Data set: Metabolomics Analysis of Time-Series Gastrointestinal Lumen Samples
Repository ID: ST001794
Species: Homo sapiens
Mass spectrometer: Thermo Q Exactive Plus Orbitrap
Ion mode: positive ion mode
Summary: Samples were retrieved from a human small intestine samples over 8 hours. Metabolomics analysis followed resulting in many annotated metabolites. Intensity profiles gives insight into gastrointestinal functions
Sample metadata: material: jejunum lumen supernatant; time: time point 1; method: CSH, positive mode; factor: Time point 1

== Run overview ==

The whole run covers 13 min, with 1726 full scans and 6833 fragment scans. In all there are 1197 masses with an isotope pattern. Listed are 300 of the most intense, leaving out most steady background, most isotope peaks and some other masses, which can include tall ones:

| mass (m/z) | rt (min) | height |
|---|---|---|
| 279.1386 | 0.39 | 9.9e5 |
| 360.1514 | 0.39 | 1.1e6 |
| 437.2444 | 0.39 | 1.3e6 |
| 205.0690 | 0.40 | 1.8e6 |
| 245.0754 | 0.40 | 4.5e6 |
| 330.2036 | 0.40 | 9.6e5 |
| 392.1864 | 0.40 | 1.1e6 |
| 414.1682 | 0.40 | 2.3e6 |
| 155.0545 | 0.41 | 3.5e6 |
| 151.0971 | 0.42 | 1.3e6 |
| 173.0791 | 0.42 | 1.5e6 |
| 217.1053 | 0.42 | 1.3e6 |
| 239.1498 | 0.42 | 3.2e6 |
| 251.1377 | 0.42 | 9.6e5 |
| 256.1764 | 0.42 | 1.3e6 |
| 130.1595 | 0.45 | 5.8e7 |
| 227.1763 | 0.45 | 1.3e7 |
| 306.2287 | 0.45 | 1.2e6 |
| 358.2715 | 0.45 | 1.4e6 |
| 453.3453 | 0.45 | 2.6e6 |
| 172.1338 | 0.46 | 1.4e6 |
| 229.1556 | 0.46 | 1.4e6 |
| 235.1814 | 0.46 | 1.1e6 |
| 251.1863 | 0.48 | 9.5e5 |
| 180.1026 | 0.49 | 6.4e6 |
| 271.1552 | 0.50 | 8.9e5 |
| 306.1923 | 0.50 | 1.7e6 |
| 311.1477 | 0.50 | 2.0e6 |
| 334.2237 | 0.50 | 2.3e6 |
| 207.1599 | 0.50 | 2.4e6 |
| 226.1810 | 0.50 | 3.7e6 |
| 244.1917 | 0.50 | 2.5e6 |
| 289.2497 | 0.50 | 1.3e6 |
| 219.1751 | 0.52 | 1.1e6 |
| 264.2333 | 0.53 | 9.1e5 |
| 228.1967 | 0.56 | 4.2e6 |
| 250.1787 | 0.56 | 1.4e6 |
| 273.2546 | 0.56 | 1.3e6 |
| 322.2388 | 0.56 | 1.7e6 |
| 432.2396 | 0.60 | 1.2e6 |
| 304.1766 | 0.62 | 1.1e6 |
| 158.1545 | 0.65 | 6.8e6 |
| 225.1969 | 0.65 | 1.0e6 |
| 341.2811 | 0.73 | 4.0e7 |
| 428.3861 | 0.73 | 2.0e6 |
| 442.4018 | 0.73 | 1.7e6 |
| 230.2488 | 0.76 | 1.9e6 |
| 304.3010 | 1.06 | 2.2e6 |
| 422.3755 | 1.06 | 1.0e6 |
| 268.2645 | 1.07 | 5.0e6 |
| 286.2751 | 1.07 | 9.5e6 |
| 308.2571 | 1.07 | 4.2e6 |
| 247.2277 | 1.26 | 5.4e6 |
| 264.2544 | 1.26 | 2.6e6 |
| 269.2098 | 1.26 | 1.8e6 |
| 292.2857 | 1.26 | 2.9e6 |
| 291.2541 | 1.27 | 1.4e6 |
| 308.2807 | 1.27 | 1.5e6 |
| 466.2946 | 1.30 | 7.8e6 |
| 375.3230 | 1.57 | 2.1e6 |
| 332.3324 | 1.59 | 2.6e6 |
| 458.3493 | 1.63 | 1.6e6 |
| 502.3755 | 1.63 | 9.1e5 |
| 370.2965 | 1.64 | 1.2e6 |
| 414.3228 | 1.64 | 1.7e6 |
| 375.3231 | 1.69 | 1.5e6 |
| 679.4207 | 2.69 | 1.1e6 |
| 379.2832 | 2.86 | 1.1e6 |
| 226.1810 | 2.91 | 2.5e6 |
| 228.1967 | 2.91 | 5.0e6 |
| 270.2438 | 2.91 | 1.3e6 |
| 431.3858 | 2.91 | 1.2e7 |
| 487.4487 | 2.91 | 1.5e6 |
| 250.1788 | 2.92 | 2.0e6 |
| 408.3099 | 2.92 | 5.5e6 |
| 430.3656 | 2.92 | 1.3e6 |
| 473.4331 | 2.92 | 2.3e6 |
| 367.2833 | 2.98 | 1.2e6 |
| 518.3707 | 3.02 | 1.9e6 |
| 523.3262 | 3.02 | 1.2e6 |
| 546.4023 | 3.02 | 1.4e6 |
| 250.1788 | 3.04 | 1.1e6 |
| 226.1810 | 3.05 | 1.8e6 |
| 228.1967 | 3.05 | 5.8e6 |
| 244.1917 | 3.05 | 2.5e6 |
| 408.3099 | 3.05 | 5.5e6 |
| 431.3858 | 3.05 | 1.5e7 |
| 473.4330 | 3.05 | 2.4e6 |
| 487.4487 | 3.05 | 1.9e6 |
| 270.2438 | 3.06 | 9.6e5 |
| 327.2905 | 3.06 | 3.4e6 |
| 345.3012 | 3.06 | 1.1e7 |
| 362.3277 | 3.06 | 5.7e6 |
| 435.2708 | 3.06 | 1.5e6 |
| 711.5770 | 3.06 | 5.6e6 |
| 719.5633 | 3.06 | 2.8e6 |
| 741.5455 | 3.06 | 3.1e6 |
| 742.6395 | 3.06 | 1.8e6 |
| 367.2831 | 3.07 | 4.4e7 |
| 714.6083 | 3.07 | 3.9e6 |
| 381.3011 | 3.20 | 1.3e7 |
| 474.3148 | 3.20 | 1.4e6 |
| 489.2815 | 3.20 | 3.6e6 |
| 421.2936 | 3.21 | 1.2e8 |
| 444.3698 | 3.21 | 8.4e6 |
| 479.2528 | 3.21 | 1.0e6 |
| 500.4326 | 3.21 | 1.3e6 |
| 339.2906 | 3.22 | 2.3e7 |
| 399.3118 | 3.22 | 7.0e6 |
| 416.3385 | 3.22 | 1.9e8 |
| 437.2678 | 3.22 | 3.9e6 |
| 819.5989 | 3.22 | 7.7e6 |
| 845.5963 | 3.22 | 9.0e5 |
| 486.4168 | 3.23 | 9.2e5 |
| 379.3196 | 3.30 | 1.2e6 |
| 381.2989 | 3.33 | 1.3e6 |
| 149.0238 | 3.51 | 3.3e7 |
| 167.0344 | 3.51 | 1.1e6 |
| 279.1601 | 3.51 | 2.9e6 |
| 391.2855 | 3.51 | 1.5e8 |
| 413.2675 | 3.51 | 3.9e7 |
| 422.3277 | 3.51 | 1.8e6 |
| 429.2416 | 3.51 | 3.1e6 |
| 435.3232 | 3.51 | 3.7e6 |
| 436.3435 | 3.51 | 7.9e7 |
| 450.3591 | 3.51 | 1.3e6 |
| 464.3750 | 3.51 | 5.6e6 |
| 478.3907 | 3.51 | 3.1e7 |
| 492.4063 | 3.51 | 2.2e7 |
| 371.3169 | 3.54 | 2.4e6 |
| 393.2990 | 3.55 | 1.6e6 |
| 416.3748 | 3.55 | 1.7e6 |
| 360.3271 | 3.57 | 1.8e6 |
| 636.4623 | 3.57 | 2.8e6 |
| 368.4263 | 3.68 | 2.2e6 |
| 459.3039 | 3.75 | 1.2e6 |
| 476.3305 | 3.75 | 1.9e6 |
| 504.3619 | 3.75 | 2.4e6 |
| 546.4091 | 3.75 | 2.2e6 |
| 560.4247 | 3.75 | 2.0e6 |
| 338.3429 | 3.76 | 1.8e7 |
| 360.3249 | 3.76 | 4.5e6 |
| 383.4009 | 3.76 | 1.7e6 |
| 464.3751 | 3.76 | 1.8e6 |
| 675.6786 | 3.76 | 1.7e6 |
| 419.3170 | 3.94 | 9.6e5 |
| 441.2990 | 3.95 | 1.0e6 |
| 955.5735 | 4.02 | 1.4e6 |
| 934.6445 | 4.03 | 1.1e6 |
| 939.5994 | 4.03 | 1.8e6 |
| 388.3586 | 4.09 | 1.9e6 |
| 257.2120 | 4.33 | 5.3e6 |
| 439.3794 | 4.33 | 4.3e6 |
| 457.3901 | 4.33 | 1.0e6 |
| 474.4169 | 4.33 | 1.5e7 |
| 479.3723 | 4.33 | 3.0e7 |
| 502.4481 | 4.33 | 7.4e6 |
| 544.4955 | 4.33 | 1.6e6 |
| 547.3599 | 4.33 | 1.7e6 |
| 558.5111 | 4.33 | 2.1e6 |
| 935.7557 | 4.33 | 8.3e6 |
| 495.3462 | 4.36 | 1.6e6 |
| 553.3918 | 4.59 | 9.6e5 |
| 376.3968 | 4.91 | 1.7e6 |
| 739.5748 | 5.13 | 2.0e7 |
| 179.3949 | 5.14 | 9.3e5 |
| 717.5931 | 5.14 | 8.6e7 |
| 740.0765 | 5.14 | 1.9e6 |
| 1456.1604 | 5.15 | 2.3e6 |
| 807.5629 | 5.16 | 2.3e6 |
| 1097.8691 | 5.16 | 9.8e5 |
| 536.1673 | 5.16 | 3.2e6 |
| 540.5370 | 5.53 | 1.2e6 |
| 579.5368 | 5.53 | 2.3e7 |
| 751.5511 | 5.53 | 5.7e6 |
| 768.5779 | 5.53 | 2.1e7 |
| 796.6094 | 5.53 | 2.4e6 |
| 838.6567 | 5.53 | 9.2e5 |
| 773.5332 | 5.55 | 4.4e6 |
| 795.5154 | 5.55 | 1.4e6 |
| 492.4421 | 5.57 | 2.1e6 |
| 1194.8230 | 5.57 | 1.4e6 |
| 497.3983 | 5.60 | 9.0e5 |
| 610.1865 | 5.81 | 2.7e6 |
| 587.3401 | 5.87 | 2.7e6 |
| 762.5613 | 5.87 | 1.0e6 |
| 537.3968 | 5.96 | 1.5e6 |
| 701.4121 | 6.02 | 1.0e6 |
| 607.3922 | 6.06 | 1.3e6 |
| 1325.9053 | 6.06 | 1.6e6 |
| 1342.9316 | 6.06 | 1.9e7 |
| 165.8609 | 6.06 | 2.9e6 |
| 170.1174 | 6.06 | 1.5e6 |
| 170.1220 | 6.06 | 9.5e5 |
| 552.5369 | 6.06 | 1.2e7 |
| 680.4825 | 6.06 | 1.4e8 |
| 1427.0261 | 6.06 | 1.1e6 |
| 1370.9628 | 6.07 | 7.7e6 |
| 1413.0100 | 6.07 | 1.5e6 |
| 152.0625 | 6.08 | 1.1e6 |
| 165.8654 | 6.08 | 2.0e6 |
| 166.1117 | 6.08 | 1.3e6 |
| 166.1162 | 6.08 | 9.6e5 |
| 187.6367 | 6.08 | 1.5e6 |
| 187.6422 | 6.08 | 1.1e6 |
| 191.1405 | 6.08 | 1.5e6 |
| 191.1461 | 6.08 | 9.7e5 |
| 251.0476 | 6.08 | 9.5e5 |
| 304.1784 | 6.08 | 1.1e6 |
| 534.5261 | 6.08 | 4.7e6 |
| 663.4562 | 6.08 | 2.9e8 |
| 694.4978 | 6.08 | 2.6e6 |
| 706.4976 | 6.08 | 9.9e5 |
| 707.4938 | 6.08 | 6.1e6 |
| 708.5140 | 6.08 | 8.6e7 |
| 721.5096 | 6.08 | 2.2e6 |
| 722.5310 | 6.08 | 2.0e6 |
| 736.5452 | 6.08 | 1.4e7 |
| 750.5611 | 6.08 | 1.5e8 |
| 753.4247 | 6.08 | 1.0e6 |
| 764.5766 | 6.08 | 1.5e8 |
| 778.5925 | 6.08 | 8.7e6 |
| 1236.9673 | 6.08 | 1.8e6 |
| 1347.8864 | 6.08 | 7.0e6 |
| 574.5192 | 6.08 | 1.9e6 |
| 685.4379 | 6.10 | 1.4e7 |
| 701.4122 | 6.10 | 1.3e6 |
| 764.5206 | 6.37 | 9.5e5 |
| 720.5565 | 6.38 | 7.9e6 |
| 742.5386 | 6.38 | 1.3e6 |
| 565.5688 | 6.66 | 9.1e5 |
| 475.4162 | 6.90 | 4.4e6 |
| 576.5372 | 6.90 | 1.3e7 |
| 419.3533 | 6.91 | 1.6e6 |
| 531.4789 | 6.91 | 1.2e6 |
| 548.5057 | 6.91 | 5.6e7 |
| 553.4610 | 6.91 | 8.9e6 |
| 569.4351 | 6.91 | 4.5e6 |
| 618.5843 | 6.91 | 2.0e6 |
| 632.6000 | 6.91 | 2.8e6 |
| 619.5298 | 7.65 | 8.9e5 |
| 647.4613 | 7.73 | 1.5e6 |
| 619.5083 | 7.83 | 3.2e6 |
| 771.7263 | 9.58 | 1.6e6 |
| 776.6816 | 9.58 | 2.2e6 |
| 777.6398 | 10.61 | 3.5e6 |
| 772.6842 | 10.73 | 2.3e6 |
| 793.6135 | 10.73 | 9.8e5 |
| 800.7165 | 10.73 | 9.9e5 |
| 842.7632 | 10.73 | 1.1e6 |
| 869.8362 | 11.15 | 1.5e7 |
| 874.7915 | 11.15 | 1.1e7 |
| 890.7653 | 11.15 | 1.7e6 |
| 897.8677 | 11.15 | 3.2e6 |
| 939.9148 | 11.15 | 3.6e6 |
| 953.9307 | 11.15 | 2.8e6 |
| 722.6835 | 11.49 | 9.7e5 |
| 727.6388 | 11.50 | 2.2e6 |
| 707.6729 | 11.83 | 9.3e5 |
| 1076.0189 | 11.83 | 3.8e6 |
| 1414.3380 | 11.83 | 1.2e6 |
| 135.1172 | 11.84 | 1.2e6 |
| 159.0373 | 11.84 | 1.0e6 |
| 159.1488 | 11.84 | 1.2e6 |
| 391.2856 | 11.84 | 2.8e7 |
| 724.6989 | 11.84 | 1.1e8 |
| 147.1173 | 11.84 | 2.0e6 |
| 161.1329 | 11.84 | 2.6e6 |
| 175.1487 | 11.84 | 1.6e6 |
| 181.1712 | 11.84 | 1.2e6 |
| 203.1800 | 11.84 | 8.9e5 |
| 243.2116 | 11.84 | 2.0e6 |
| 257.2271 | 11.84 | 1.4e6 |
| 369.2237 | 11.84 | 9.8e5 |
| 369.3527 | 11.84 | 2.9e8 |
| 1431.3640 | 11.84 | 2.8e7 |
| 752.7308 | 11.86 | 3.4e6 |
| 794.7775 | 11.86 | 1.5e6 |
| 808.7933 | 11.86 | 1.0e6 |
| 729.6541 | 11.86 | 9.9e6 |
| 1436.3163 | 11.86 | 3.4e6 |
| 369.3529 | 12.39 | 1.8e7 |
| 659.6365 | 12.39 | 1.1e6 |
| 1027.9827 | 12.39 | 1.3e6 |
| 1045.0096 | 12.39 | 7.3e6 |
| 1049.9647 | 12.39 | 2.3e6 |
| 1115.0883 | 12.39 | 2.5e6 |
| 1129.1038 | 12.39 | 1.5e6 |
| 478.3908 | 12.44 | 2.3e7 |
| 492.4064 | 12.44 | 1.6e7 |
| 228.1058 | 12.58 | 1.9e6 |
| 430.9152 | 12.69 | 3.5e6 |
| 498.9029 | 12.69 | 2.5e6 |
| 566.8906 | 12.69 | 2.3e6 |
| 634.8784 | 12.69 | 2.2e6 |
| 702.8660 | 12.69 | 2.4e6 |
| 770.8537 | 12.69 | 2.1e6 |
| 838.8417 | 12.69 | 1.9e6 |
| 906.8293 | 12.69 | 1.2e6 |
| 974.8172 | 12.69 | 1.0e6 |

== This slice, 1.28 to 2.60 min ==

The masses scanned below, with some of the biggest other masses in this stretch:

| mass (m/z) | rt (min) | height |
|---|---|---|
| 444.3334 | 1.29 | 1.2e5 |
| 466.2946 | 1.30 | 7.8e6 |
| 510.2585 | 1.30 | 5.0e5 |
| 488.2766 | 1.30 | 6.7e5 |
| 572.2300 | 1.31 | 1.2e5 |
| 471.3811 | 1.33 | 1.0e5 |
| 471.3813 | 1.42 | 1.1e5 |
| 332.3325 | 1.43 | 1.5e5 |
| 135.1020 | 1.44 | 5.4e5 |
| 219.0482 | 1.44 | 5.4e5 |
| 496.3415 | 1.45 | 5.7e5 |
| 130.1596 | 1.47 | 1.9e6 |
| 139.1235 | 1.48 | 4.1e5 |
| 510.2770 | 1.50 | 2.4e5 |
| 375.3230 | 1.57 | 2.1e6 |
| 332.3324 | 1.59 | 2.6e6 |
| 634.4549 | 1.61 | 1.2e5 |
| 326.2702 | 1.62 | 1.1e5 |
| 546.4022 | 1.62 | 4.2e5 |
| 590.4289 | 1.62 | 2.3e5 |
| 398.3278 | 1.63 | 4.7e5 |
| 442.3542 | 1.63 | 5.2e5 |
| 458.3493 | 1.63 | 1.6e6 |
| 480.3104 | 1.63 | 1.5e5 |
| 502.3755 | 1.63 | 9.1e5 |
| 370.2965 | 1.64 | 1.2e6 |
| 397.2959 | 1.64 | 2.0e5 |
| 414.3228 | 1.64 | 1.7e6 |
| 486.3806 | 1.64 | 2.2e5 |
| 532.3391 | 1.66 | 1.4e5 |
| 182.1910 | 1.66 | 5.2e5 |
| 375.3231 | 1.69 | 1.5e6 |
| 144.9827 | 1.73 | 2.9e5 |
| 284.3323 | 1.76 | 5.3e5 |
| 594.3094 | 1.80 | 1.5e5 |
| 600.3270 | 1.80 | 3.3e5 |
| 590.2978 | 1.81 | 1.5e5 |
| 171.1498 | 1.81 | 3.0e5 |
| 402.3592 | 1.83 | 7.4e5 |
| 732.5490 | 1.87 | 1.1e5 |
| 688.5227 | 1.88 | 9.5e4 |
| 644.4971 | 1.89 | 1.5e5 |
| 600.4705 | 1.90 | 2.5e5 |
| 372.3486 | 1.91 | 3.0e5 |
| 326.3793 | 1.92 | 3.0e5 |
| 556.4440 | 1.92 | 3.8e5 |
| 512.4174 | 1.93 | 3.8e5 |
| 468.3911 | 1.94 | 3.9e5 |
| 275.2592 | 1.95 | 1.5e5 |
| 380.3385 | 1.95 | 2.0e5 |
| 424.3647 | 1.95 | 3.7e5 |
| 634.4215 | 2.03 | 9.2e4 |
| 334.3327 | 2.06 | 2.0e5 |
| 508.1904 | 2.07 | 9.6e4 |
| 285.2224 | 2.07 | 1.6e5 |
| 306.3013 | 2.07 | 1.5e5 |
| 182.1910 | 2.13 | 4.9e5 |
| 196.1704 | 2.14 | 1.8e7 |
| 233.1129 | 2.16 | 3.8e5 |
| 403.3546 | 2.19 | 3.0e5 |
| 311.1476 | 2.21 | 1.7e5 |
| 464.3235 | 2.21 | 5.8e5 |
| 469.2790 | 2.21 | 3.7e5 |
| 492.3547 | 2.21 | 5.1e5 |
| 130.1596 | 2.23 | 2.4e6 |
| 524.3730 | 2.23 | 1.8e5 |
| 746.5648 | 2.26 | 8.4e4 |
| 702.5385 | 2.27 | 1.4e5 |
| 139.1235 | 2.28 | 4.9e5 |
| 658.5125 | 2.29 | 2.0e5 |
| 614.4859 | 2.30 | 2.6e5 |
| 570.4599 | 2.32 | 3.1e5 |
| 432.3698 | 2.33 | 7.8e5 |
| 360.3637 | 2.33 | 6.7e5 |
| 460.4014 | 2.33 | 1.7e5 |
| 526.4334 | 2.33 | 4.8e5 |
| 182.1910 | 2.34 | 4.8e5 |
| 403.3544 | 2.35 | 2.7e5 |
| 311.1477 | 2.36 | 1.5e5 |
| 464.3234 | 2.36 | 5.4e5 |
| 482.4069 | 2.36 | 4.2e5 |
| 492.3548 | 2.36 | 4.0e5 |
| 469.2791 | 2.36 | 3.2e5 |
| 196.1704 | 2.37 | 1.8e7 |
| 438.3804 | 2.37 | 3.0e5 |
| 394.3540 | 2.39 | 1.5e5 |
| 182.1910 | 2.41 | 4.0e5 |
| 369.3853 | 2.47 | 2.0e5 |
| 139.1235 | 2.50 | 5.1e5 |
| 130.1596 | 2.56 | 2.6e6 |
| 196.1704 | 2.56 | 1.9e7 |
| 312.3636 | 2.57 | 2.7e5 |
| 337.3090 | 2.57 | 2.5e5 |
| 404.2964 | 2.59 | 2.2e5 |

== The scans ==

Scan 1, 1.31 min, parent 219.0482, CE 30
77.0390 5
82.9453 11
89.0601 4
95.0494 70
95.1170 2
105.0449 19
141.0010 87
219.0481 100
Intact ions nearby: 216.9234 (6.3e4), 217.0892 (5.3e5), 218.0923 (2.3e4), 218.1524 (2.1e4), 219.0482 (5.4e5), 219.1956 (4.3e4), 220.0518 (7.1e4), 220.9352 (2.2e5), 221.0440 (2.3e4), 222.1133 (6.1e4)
The ion is C12H11O2S+.
Fragment ions:
219.0481 C12H11O2S+ precursor
141.0010 C6H5O2S+ loss of C6H6
95.0494 C6H7O+
77.0390 C6H5+

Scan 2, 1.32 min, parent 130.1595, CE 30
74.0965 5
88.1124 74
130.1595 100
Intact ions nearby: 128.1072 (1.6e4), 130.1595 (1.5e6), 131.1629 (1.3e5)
The ion is C8H20N+.
Fragment ions:
130.1595 C8H20N+ precursor
88.1124 C5H14N+ loss of C3H6
74.0965 C4H12N+ loss of C4H8

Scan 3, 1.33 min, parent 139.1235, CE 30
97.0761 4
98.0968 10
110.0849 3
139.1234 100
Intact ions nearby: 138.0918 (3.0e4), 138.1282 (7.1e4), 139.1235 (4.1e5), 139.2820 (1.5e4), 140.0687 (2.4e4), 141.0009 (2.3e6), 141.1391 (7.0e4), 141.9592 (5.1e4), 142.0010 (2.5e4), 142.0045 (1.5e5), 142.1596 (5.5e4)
The ion is C8H15N2+.
Fragment ions:
139.1234 C8H15N2+ precursor
98.0968 C6H12N+ loss of C2H3N
97.0761 C5H9N2+ loss of C3H6

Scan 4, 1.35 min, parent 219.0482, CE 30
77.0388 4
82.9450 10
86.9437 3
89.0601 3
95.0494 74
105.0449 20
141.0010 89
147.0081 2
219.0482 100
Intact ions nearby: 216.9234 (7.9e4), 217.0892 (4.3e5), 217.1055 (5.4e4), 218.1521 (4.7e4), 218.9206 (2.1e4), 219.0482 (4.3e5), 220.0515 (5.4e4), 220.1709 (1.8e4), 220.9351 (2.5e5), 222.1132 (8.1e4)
The ion is C12H11O2S+. Likely class: Benzene and substituted derivatives.
Fragment ions:
219.0482 C12H11O2S+ precursor
141.0010 C6H5O2S+ loss of C6H6
95.0494 C6H7O+
77.0388 C6H5+

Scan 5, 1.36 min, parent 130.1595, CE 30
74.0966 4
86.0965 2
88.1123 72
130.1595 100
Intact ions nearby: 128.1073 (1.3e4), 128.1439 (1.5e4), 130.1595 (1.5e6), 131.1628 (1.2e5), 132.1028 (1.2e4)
The ion is C8H20N+.
Fragment ions:
130.1595 C8H20N+ precursor
88.1123 C5H14N+ loss of C3H6
74.0966 C4H12N+ loss of C4H8

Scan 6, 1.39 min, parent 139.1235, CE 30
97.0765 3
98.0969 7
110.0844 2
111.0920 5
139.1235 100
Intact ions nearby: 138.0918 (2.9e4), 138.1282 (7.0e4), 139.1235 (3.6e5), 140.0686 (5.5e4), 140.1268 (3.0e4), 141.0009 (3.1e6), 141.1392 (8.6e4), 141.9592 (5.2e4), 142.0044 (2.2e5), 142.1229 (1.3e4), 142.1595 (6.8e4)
The ion is C8H15N2+.
Fragment ions:
139.1235 C8H15N2+ precursor
111.0920 C6H11N2+ loss of C2H4
98.0969 C6H12N+ loss of C2H3N
97.0765 C5H9N2+ loss of C3H6

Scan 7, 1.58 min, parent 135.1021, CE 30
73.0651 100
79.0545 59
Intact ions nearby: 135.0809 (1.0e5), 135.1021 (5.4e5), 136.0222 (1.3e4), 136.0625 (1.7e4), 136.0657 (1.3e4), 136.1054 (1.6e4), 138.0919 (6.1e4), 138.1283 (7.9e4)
Likely formula C6H14O3 ([M+H]+, ion C6H15O3+). Likely class: Organooxygen compounds.
Fragment ions:
73.0651 C4H9O+ loss of C2H6O2
Ranked candidates for C6H14O3 [M+H]+:
2-(2-Ethoxyethoxy)ethanol, CCOCCOCCO, p=14%
something else, p=86%

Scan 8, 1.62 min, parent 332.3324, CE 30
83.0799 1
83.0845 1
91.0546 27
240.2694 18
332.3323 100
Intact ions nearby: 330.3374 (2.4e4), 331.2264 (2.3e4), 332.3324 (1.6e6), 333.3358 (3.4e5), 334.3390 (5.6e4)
Benzyl-dimethyl-tetradecylammonium, CCCCCCCCCCCCCC[N+](C)(C)Cc1ccccc1 or a close isomer (C23H42N, [M]+). Likely class: Benzene and substituted derivatives.
Fragment ions:
332.3323 C23H42N+ precursor
240.2694 C16H34N+ loss of C7H8
91.0546 C7H7+

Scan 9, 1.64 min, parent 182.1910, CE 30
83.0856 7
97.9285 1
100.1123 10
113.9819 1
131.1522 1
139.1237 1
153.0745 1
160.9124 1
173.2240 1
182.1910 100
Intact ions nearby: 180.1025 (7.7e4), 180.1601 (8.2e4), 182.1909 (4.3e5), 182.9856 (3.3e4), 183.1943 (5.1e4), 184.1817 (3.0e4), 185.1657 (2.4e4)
The ion is C12H24N+. This scan alone may not settle the call.
Fragment ions:
182.1910 C12H24N+ precursor
100.1123 C6H14N+ loss of C6H10
83.0856 C6H11+ loss of C6H13N

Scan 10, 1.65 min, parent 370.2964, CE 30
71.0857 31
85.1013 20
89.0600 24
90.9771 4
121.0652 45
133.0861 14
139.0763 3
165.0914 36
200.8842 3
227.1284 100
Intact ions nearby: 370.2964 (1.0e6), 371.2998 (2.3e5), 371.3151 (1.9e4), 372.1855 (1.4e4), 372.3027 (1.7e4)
Likely formula C21H36O4 ([M+NH4]+, ion C21H40NO4+). Likely class: Phenol ethers.
Fragment ions:
227.1284 C12H19O4+
165.0914 C10H13O2+
121.0652 C8H9O+
85.1013 C6H13+
71.0857 C5H11+
Ranked candidates for C21H36O4 [M+NH4]+:
CCCCCCC(C)(C)c1ccc(OCCOCCOCCO)cc1, p=29%
something else, p=71%

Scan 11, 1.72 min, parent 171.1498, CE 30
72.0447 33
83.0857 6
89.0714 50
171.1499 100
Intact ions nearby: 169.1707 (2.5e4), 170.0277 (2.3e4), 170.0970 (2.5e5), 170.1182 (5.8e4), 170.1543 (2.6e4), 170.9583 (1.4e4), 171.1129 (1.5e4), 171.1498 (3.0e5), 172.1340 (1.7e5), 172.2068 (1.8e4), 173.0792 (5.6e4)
Likely formula C9H18N2O ([M+H]+, ion C9H19N2O+).
Fragment ions:
171.1499 C9H19N2O+ precursor
89.0714 C3H9N2O+ loss of C6H10
83.0857 C6H11+ loss of C3H8N2O
72.0447 C3H6NO+ loss of C6H13N
Ranked candidates for C9H18N2O [M+H]+:
3-Cyclohexyl-1,1-dimethylurea, CN(C)C(=O)NC1CCCCC1, p=14%
something else, p=86%

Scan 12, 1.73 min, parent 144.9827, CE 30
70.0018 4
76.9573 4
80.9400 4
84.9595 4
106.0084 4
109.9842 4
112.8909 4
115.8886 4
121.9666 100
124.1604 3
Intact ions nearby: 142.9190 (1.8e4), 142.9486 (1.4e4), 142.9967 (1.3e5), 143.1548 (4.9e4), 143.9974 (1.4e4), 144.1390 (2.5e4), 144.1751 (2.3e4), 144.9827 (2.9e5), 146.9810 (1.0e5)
Likely inorganic or metal-containing ion.

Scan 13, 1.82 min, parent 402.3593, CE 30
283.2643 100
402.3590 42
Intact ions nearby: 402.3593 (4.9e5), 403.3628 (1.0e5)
The ion is C23H48NO4+.
Fragment ions:
402.3590 C23H48NO4+ precursor
283.2643 C18H35O2+

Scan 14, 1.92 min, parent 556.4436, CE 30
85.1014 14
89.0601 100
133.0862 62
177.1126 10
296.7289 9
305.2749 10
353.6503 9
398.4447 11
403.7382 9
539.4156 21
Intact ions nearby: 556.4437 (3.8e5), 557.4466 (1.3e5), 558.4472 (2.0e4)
[M+NH4]+ of C28H58O9; probably Octaethylene glycol monododecyl ether, CCCCCCCCCCCCOCCOCCOCCOCCOCCOCCOCCOCCO or a near isomer. Likely class: Organooxygen compounds.
Fragment ions:
539.4156 C28H59O9+ loss of NH3
177.1126 C8H17O4+
133.0862 C6H13O3+
89.0601 C4H9O2+
85.1014 C6H13+

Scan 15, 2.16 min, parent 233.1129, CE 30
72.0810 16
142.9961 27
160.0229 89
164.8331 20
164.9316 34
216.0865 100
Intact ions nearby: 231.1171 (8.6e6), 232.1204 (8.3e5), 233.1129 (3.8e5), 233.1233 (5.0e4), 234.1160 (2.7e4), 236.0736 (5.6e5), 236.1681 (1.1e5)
Mass differences fit NH3 to 216.0865. Fragments with one fitting formula: 72.0810 C4H10N+.

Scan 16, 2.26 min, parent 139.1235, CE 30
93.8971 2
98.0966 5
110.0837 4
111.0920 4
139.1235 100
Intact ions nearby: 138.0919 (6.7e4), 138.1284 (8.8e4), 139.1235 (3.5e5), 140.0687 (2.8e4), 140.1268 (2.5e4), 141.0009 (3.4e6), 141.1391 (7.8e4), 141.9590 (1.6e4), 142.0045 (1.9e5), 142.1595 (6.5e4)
The ion is C8H15N2+.
Fragment ions:
139.1235 C8H15N2+ precursor
111.0920 C6H11N2+ loss of C2H4
98.0966 C6H12N+ loss of C2H3N

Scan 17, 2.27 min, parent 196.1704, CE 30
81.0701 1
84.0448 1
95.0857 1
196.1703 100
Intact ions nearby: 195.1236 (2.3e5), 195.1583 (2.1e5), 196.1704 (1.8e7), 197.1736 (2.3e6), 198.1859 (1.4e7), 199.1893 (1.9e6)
The ion is C12H22NO+.
Fragment ions:
196.1703 C12H22NO+ precursor
95.0857 C7H11+
84.0448 C4H6NO+
81.0701 C6H9+

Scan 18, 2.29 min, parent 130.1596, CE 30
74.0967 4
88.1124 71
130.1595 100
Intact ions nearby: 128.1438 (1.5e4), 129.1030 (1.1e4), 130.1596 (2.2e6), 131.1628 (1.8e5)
The ion is C8H20N+.
Fragment ions:
130.1595 C8H20N+ precursor
88.1124 C5H14N+ loss of C3H6
74.0967 C4H12N+ loss of C4H8

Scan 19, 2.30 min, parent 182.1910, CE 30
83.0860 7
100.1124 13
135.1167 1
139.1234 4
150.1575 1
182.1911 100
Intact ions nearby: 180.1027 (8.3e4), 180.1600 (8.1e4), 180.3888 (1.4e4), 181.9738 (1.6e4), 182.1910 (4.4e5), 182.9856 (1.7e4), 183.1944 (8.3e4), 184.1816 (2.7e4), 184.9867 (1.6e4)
The ion is C12H24N+.
Fragment ions:
182.1911 C12H24N+ precursor
100.1124 C6H14N+ loss of C6H10
83.0860 C6H11+ loss of C6H13N

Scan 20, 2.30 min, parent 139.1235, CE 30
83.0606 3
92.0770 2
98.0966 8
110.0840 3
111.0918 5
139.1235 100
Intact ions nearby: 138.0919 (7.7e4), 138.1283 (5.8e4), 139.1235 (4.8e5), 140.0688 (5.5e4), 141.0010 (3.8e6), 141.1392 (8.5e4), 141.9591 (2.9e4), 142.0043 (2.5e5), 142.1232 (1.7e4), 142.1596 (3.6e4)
The ion is C8H15N2+.
Fragment ions:
139.1235 C8H15N2+ precursor
111.0918 C6H11N2+ loss of C2H4
98.0966 C6H12N+ loss of C2H3N
83.0606 C4H7N2+ loss of C4H8

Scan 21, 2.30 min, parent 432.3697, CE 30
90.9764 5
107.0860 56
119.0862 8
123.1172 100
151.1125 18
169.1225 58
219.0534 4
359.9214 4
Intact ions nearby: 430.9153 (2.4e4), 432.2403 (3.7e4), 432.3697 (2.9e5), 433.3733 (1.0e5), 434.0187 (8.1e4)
Precursor ion composition C24H50NO5+; no structure assigned.
Fragment ions:
169.1225 C10H17O2+
151.1125 C10H15O+
123.1172 C9H15+
119.0862 C9H11+
107.0860 C8H11+

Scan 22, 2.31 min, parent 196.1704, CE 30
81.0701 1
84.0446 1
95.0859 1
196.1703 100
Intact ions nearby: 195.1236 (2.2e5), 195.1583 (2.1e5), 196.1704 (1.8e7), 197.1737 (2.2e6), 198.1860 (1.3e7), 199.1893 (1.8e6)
The ion is C12H22NO+.
Fragment ions:
196.1703 C12H22NO+ precursor
95.0859 C7H11+
84.0446 C4H6NO+
81.0701 C6H9+

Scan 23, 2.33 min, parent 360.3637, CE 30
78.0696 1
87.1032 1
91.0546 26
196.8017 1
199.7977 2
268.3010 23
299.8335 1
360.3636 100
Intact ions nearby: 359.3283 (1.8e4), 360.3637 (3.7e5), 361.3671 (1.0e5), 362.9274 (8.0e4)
Cetalkonium, CCCCCCCCCCCCCCCC[N+](C)(C)Cc1ccccc1 or a close isomer (C25H46N, [M]+). Likely class: Benzene and substituted derivatives.
Fragment ions:
360.3636 C25H46N+ precursor
268.3010 C18H38N+ loss of C7H8
91.0546 C7H7+

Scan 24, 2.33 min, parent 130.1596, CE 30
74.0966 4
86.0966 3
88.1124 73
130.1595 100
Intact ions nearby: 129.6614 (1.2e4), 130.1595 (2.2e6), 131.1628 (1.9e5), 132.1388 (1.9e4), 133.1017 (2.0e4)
The ion is C8H20N+.
Fragment ions:
130.1595 C8H20N+ precursor
88.1124 C5H14N+ loss of C3H6
74.0966 C4H12N+ loss of C4H8

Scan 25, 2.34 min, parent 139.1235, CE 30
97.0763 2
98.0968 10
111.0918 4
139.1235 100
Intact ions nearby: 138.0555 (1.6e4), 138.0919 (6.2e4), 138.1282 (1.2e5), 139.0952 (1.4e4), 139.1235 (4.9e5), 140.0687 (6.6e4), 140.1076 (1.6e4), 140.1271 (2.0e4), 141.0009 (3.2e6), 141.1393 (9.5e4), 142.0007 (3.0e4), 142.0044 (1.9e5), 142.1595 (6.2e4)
The ion is C8H15N2+.
Fragment ions:
139.1235 C8H15N2+ precursor
111.0918 C6H11N2+ loss of C2H4
98.0968 C6H12N+ loss of C2H3N
97.0763 C5H9N2+ loss of C3H6

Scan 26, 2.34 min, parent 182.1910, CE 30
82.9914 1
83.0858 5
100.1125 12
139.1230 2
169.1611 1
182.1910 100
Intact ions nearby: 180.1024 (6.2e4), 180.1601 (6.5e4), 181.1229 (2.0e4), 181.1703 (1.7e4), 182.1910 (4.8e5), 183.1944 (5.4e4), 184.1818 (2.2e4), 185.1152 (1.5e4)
The ion is C12H24N+.
Fragment ions:
182.1910 C12H24N+ precursor
100.1125 C6H14N+ loss of C6H10
83.0858 C6H11+ loss of C6H13N

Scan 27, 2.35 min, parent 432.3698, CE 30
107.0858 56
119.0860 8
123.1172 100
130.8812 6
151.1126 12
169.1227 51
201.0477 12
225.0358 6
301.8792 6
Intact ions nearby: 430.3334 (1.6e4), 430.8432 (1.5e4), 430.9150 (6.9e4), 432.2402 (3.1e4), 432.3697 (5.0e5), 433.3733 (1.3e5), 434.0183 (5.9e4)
Precursor ion composition C24H50NO5+; no structure assigned.
Fragment ions:
169.1227 C10H17O2+
151.1126 C10H15O+
123.1172 C9H15+
119.0860 C9H11+
107.0858 C8H11+

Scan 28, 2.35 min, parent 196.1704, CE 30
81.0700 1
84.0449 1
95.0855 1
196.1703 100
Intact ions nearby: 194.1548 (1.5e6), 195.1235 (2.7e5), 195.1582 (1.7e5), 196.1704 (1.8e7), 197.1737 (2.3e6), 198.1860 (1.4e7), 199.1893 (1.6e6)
The ion is C12H22NO+.
Fragment ions:
196.1703 C12H22NO+ precursor
95.0855 C7H11+
84.0449 C4H6NO+
81.0700 C6H9+

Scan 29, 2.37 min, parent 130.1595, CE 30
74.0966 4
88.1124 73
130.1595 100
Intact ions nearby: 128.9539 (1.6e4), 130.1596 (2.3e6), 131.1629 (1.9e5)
The ion is C8H20N+. Likely class: Organonitrogen compounds.
Fragment ions:
130.1595 C8H20N+ precursor
88.1124 C5H14N+ loss of C3H6
74.0966 C4H12N+ loss of C4H8

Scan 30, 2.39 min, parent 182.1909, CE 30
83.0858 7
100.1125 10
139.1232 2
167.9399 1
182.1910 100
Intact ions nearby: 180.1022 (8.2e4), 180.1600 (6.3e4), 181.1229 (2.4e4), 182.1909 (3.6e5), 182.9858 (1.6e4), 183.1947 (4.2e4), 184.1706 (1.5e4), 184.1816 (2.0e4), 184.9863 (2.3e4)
The ion is C12H24N+.
Fragment ions:
182.1910 C12H24N+ precursor
100.1125 C6H14N+ loss of C6H10
83.0858 C6H11+ loss of C6H13N

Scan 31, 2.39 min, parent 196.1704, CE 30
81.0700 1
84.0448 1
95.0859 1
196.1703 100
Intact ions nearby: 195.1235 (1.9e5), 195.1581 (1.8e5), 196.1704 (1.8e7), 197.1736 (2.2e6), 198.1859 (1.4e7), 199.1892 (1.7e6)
The ion is C12H22NO+.
Fragment ions:
196.1703 C12H22NO+ precursor
95.0859 C7H11+
84.0448 C4H6NO+
81.0700 C6H9+

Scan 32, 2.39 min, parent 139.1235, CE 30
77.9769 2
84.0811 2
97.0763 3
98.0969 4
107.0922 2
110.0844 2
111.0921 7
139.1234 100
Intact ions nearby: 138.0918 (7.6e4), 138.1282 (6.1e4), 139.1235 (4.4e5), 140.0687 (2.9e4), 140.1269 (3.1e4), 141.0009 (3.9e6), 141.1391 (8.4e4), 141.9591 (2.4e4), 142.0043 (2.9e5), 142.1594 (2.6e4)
The ion is C8H15N2+.
Fragment ions:
139.1234 C8H15N2+ precursor
111.0921 C6H11N2+ loss of C2H4
98.0969 C6H12N+ loss of C2H3N
97.0763 C5H9N2+ loss of C3H6
84.0811 C5H10N+ loss of C3H5N

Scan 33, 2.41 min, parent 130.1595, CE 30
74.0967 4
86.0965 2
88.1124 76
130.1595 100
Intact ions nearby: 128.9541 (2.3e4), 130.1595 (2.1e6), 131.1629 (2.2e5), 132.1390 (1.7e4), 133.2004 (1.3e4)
The ion is C8H20N+.
Fragment ions:
130.1595 C8H20N+ precursor
88.1124 C5H14N+ loss of C3H6
74.0967 C4H12N+ loss of C4H8

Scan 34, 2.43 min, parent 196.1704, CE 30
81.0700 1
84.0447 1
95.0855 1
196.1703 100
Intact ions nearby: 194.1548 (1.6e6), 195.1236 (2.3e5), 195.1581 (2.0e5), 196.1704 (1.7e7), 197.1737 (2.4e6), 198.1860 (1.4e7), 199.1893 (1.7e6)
The ion is C12H22NO+.
Fragment ions:
196.1703 C12H22NO+ precursor
95.0855 C7H11+
84.0447 C4H6NO+
81.0700 C6H9+

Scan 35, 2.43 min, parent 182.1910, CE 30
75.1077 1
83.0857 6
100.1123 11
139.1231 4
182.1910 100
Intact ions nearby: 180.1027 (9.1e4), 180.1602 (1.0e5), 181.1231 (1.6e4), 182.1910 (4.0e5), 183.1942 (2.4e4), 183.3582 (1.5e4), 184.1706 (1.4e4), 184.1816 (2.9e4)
The ion is C12H24N+.
Fragment ions:
182.1910 C12H24N+ precursor
100.1123 C6H14N+ loss of C6H10
83.0857 C6H11+ loss of C6H13N

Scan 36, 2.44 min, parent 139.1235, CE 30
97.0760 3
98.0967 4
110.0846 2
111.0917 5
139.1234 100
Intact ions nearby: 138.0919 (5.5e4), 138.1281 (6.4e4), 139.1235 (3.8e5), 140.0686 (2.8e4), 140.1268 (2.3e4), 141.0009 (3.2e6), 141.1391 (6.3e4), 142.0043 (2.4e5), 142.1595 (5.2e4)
The ion is C8H15N2+.
Fragment ions:
139.1234 C8H15N2+ precursor
111.0917 C6H11N2+ loss of C2H4
98.0967 C6H12N+ loss of C2H3N
97.0760 C5H9N2+ loss of C3H6

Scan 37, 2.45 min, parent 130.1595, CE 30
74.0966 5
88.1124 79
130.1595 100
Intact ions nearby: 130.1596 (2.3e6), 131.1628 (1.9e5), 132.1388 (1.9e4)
The ion is C8H20N+. Likely class: Organonitrogen compounds.
Fragment ions:
130.1595 C8H20N+ precursor
88.1124 C5H14N+ loss of C3H6
74.0966 C4H12N+ loss of C4H8

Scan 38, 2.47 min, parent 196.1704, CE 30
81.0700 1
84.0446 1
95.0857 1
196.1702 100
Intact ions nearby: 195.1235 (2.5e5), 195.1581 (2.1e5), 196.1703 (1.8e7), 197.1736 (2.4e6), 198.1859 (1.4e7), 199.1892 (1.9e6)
The ion is C12H22NO+.
Fragment ions:
196.1702 C12H22NO+ precursor
95.0857 C7H11+
84.0446 C4H6NO+
81.0700 C6H9+

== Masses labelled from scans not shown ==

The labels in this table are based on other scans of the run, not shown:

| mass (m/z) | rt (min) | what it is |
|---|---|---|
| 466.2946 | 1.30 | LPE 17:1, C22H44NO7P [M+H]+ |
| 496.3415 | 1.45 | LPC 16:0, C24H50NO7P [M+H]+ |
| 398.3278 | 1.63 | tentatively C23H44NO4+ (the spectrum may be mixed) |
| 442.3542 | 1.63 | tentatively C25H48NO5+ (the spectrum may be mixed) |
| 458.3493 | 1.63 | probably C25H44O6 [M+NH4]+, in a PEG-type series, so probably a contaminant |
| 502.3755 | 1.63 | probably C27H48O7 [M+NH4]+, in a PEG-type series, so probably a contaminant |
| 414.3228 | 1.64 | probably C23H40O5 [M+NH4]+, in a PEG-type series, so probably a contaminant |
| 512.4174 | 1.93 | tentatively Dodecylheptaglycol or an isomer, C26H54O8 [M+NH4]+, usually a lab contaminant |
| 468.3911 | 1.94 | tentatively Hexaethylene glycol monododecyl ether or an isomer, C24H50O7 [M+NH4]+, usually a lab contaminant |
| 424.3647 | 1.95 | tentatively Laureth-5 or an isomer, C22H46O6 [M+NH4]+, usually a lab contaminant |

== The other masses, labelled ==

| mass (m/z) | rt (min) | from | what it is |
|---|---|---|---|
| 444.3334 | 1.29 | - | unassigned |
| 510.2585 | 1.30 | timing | probably [M+2Na-H]+ of the molecule that gives 466.2946 (LPE 17:1) |
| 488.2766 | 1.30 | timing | probably [M+Na]+ of the molecule that gives 466.2946 (LPE 17:1) |
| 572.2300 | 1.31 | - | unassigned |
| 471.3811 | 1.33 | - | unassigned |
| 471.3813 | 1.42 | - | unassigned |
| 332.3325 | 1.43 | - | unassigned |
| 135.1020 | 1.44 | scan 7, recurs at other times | probably C6H14O3 [M+H]+ (perhaps background, or a peak's tail) |
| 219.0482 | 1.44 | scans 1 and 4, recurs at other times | C12H11O2S+ (perhaps background, or a peak's tail) |
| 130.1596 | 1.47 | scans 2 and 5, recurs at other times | C8H20N+ (perhaps background, or a peak's tail) |
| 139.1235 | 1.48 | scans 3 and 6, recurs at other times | C8H15N2+ (perhaps background, or a peak's tail) |
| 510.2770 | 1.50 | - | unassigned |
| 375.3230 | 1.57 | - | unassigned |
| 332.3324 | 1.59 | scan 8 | Benzyl-dimethyl-tetradecylammonium or an isomer, C23H42N [M]+, usually a lab contaminant |
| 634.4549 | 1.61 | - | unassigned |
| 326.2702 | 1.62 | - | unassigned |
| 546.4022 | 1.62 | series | likely an ethoxylated polymer, in a series 44.026 Da apart in neutral mass |
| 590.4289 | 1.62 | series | likely an ethoxylated polymer, in a series 44.026 Da apart in neutral mass |
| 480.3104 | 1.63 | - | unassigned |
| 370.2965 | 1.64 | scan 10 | probably C21H36O4 [M+NH4]+, in a PEG-type series, so probably a contaminant |
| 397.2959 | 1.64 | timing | probably [M+H]+ of the molecule that gives 414.3228 (C23H40O5), in a PEG-type series, so probably a contaminant |
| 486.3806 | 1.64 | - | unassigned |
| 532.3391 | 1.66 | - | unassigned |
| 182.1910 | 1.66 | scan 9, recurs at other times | probably C12H24N+ (perhaps background, or a peak's tail) |
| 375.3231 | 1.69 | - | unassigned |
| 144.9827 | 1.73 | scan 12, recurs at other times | probably an inorganic or metal-containing ion (perhaps background, or a peak's tail) |
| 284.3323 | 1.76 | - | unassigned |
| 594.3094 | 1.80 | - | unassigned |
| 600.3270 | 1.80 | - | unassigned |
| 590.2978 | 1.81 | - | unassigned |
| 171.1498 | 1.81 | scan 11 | probably C9H18N2O [M+H]+ |
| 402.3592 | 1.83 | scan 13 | C23H48NO4+ |
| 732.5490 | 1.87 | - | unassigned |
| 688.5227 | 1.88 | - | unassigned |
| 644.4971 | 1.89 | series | likely an ethoxylated polymer, in a series 44.026 Da apart in neutral mass |
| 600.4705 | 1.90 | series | likely an ethoxylated polymer, in a series 44.026 Da apart in neutral mass |
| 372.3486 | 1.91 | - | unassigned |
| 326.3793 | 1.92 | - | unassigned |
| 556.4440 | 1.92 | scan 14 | likely Octaethylene glycol monododecyl ether or an isomer, C28H58O9 [M+NH4]+, usually a lab contaminant |
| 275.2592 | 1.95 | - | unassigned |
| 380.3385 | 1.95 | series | likely an ethoxylated polymer, in a series 44.026 Da apart in neutral mass |
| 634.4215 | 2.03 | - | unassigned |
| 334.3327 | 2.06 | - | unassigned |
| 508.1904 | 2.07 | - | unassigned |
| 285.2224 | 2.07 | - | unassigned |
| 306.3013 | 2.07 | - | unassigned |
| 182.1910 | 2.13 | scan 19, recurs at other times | C12H24N+ (perhaps background, or a peak's tail) |
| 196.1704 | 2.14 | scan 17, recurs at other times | C12H22NO+ (perhaps background, or a peak's tail) |
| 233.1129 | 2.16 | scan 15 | unassigned |
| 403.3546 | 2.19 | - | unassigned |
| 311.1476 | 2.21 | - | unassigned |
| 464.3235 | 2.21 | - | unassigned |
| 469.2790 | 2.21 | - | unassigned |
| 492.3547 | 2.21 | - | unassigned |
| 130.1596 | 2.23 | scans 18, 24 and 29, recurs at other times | C8H20N+ (perhaps background, or a peak's tail) |
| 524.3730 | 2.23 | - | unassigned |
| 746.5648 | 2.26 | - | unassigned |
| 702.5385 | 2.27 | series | likely an ethoxylated polymer, in a series 44.026 Da apart in neutral mass |
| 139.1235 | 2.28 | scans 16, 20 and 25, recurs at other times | C8H15N2+ (perhaps background, or a peak's tail) |
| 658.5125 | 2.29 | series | likely an ethoxylated polymer, in a series 44.026 Da apart in neutral mass |
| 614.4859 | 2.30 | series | likely an ethoxylated polymer, in a series 44.026 Da apart in neutral mass |
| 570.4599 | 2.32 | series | likely an ethoxylated polymer, in a series 44.026 Da apart in neutral mass |
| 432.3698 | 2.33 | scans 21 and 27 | C24H50NO5+ |
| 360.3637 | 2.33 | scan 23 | Cetalkonium or an isomer, C25H46N [M]+, usually a lab contaminant |
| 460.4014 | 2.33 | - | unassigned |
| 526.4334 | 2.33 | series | likely an ethoxylated polymer, in a series 44.026 Da apart in neutral mass |
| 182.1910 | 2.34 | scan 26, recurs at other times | C12H24N+ (perhaps background, or a peak's tail) |
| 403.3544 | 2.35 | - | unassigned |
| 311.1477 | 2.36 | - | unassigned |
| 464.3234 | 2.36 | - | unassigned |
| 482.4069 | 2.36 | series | likely an ethoxylated polymer, in a series 44.026 Da apart in neutral mass |
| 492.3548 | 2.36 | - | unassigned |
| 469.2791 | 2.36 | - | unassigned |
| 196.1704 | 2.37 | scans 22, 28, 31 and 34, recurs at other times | C12H22NO+ (perhaps background, or a peak's tail) |
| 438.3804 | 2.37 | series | likely an ethoxylated polymer, in a series 44.026 Da apart in neutral mass |
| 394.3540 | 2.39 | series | likely an ethoxylated polymer, in a series 44.026 Da apart in neutral mass |
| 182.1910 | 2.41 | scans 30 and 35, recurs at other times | C12H24N+ (perhaps background, or a peak's tail) |
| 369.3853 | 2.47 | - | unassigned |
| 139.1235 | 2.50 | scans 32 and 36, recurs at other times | C8H15N2+ (perhaps background, or a peak's tail) |
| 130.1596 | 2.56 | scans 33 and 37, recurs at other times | C8H20N+ (perhaps background, or a peak's tail) |
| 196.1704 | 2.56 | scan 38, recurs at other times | C12H22NO+ (perhaps background, or a peak's tail) |
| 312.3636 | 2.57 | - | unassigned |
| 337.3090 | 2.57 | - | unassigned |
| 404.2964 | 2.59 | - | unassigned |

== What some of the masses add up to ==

- At 1.30 min, 3 masses probably come from one molecule, LPE 17:1 (C22H44NO7P): 466.2946 [M+H]+, 488.2766 [M+Na]+ and 510.2585 [M+2Na-H]+.
- At 1.64 min, 2 masses probably come from one molecule, C23H40O5, in a PEG-type series, so probably a contaminant: 414.3228 [M+NH4]+ and 397.2959 [M+H]+.